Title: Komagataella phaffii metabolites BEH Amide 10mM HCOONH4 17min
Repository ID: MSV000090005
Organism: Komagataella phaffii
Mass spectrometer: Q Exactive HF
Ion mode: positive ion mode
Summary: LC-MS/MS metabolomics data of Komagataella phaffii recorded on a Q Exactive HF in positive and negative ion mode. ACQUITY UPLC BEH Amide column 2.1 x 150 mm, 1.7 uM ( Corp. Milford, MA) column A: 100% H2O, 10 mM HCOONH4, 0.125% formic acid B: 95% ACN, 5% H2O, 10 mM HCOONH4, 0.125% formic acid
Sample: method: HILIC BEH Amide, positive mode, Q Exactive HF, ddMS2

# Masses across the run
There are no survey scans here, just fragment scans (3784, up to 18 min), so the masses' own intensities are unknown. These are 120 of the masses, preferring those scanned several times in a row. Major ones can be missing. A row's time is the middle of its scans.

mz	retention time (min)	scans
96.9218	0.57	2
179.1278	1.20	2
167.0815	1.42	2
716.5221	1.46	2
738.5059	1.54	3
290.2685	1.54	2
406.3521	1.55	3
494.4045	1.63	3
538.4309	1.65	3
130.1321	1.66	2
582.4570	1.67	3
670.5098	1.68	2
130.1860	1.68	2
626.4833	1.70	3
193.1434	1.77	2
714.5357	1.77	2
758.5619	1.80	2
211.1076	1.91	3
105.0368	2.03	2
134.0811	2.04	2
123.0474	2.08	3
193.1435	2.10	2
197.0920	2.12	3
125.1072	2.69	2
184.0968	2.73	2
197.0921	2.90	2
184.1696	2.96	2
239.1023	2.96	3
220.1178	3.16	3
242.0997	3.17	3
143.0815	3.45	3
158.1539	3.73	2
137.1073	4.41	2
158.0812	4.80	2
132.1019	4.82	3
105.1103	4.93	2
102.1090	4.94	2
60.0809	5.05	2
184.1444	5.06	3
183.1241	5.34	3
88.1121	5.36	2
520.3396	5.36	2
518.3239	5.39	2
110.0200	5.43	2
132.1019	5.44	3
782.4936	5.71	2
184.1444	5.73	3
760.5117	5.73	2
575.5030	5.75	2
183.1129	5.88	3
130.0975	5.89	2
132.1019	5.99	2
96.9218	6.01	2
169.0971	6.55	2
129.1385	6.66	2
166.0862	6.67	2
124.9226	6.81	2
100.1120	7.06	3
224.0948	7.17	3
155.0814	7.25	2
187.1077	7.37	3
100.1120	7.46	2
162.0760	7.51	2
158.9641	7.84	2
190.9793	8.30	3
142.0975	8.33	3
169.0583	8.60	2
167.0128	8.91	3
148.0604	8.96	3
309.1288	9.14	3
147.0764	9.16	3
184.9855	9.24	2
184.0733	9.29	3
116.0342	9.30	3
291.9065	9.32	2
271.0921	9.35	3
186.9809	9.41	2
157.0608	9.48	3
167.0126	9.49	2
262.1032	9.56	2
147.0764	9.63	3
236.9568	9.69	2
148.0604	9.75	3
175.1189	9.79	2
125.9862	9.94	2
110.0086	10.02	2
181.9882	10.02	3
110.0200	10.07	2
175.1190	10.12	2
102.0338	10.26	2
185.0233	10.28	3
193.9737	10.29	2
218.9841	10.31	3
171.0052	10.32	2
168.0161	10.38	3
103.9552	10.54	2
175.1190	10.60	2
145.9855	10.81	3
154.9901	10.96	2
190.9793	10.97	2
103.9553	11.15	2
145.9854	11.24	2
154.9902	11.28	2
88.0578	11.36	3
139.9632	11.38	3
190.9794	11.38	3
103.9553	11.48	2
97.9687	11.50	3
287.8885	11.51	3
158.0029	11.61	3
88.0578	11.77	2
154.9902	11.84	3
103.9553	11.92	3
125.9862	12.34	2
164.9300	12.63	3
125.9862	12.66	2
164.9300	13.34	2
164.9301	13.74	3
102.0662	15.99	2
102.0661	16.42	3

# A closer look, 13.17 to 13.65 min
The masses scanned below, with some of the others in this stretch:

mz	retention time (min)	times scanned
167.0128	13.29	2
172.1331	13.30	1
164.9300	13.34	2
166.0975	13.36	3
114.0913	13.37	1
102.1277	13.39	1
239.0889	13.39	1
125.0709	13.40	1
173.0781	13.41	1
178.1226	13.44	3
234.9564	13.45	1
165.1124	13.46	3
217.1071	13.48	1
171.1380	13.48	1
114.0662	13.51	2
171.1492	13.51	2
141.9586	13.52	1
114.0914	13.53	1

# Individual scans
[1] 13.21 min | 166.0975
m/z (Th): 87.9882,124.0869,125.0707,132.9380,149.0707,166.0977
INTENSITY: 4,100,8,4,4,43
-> Ion C8H12N3O+, likely [M+H]+ of C8H11N3O; structure open. (p = 0.83)

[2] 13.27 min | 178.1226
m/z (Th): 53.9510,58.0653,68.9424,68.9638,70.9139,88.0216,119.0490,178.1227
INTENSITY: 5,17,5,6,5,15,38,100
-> Assigned ions: 119.0490 C8H7O+, 58.0653 C3H8N+. The ion is C11H16NO+. (p = 1.00).
Possible structures for C11H16NO [M]+ (probability): trimethyl(phenacyl)azanium, C[N+](C)(C)CC(=O)c1ccccc1: 0.25; (2-formylphenyl)methyl-trimethylazanium, C[N+](C)(C)Cc1ccccc1C=O: 0.11; trimethyl-(4-methylbenzoyl)azanium, Cc1ccc(C(=O)[N+](C)(C)C)cc1: 0.05; something else: 0.59

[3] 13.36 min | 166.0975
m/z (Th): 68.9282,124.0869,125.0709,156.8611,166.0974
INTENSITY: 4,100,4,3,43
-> Assigned ions: 125.0709 C6H9N2O+, 124.0869 C6H10N3+. Ion C8H12N3O+, likely [M+H]+ of C8H11N3O; structure open. (p = 0.92).
Possible structures for C8H11N3O [M+H]+ (probability): CC(=O)Nc1ccc(C)c(N)n1 (in silico): 0.07; CC(=O)Nc1nc(N)ccc1C (in silico): 0.04; CC(=O)Nc1cc(C)cc(N)n1 (in silico): 0.03; something else: 0.86

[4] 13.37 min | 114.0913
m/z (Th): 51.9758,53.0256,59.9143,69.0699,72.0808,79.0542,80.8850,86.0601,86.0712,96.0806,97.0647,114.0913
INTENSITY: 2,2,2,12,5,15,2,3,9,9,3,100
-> Fragments: 79.0542 C6H7+, 69.0699 C5H9+. The ion is C6H12NO+. (p = 1.00)

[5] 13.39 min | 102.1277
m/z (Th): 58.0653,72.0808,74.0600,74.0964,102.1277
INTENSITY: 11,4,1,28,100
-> Fragments: 74.0964 C4H12N+, 58.0653 C3H8N+. Ion C6H16N+, likely [M+H]+ of C6H15N; structure open. (p = 0.92).
Possible structures for C6H15N [M+H]+ (probability): Triethylamine, CCN(CC)CC: 0.45; something else: 0.55

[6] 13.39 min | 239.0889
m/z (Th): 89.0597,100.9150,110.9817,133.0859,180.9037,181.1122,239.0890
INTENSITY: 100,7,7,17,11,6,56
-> Tentatively Lactone G (AA-DEG), O=C1CCCCC(=O)OCCOCCO1 (C10H16O5, [M+Na]+). Another ion of the same compound would help confirm this. (p = 0.58)

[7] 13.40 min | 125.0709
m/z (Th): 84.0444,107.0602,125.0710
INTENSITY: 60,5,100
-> Fragment formulas: 107.0602 C6H7N2+, 84.0444 C4H6NO+. The ion is C6H9N2O+. (p = 1.00) Class: Diazines.

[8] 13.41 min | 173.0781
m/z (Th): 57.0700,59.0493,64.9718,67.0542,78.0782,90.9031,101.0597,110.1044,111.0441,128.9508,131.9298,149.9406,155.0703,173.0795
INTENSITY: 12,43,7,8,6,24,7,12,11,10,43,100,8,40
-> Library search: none. No formula scored well. Low-mass fragments fit 101.0597 C5H9O2+, 59.0493 C3H7O+, 57.0700 C4H9+.

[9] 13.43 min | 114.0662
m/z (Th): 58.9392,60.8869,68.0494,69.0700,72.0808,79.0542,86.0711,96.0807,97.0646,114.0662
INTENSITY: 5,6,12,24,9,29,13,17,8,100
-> Best ion formula, uncertain: C4H8N3O+. The call may need more than this one scan.

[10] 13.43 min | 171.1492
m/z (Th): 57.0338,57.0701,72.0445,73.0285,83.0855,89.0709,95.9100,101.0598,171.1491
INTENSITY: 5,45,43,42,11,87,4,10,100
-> Assigned product ions: 89.0709 C3H9N2O+, 57.0701 C4H9+. Ion C9H19N2O+, likely [M+H]+ of C9H18N2O; structure open. (p = 0.92).
Possible structures for C9H18N2O [M+H]+ (probability): 3-Cyclohexyl-1,1-dimethylurea, CN(C)C(=O)NC1CCCCC1: 0.15; something else: 0.85

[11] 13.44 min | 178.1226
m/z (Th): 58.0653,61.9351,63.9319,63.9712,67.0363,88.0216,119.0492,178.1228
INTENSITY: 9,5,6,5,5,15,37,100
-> Ion C11H16NO+, likely [M+H]+ of C11H15NO; structure open. A better scan would help confirm this. (p = 0.86)

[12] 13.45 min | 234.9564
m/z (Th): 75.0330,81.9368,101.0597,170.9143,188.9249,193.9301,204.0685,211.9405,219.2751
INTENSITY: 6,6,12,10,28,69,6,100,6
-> Likely inorganic or metal-containing ion. (p = 0.80)

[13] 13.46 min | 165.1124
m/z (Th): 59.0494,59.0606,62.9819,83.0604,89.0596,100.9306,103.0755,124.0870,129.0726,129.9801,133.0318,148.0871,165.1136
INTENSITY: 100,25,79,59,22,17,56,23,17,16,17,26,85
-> Assigned ions: 103.0755 C5H11O2+, 89.0596 C4H9O2+, 59.0494 C3H7O+. The ion is C7H17O4+.

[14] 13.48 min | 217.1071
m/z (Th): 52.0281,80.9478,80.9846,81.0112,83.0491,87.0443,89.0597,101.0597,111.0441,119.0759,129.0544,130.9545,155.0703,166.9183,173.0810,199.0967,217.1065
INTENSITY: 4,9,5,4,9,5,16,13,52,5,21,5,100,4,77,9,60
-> Fragment formulas: 173.0810 C8H13O4+, 155.0703 C8H11O3+, 111.0441 C6H7O2+. Tentatively Lactone G (AA-DEG), O=C1CCCCC(=O)OCCOCCO1 or a related isomer (C10H16O5, [M+H]+). (p = 0.61).
Possible structures for C10H16O5 [M+H]+ (probability): Lactone G (AA-DEG), O=C1CCCCC(=O)OCCOCCO1: 0.33; something else: 0.67

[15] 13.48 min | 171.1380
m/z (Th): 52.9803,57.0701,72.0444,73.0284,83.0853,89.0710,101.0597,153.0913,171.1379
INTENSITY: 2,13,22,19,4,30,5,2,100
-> Fragment formulas: 101.0597 C5H9O2+, 73.0284 C3H5O2+, 57.0701 C4H9+. Ion C10H19O2+, likely [M+H]+ of C10H18O2; structure open.

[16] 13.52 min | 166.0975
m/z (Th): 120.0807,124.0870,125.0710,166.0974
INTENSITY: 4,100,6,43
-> Fragment formulas: 125.0710 C6H9N2O+, 124.0870 C6H10N3+. Ion C8H12N3O+, likely [M+H]+ of C8H11N3O; structure open. (p = 0.85)

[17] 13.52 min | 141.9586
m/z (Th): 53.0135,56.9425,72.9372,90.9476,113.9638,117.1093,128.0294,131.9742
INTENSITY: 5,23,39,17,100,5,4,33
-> Likely inorganic or metal-containing ion. (p = 0.80)

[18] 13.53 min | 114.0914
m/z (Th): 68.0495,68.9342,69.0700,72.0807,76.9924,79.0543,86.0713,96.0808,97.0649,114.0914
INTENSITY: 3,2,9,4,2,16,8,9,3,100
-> Ion C6H12NO+, likely [M+H]+ of C6H11NO; structure open. (p = 0.87).
Possible structures for C6H11NO [M+H]+ (probability): Caprolactam, OC1=NCCCCC1: 0.35; something else: 0.65

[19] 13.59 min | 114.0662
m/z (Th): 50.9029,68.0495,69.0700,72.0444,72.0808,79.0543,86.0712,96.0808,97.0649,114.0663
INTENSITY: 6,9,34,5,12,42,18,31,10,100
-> Peaks explained: 86.0712 C3H8N3+, 72.0444 C3H6NO+. Ion C4H8N3O+, likely [M+H]+ of C4H7N3O; structure open.

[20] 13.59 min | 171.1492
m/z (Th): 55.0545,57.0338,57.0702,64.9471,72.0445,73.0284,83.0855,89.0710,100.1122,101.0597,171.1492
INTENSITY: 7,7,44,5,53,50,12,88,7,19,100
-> Fragment formulas: 89.0710 C3H9N2O+, 72.0445 C3H6NO+. Ion C9H19N2O+, likely [M+H]+ of C9H18N2O; structure open. (p = 0.92).
Possible structures for C9H18N2O [M+H]+ (probability): 3-Cyclohexyl-1,1-dimethylurea, CN(C)C(=O)NC1CCCCC1: 0.15; something else: 0.85

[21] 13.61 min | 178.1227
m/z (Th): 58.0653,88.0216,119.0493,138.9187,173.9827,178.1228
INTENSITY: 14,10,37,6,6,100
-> Fragments: 119.0493 C8H7O+, 58.0653 C3H8N+. Ion C11H16NO+, likely [M+H]+ of C11H15NO; structure open. (p = 0.93)

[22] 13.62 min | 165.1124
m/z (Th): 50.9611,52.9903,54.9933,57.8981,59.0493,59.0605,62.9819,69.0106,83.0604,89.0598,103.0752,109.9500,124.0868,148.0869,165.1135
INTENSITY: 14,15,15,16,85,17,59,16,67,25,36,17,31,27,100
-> Assigned product ions: 103.0752 C5H11O2+, 89.0598 C4H9O2+, 59.0493 C3H7O+. The ion is C7H17O4+.

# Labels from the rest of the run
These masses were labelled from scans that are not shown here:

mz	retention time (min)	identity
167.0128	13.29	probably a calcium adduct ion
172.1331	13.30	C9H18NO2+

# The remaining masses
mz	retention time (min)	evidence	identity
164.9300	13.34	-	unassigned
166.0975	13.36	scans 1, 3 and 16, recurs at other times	probably C8H11N3O [M+H]+ (perhaps background, or a peak's tail)
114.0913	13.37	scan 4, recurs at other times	C6H12NO+ (perhaps background, or a peak's tail)
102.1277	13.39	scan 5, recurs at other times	probably C6H15N [M+H]+ (perhaps background, or a peak's tail)
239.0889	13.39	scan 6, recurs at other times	tentatively Lactone G (AA-DEG), C10H16O5 [M+Na]+, usually a lab contaminant (perhaps background, or a peak's tail)
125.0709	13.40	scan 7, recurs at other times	C6H9N2O+ (perhaps background, or a peak's tail)
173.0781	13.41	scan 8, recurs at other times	unassigned (perhaps background, or a peak's tail)
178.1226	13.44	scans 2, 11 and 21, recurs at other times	probably C11H15NO [M+H]+ (perhaps background, or a peak's tail)
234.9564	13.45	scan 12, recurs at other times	probably an inorganic or metal-containing ion (perhaps background, or a peak's tail)
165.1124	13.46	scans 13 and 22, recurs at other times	probably C7H17O4+ (perhaps background, or a peak's tail)
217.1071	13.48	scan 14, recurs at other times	tentatively Lactone G (AA-DEG) or an isomer, C10H16O5 [M+H]+, usually a lab contaminant (perhaps background, or a peak's tail)
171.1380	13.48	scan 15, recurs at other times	probably C10H18O2 [M+H]+ (perhaps background, or a peak's tail)
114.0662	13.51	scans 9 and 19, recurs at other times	probably C4H7N3O [M+H]+ (perhaps background, or a peak's tail)
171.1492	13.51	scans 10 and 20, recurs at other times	probably C9H18N2O [M+H]+ (perhaps background, or a peak's tail)
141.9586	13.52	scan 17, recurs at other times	probably an inorganic or metal-containing ion (perhaps background, or a peak's tail)
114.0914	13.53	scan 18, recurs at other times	probably C6H11NO [M+H]+ (perhaps background, or a peak's tail)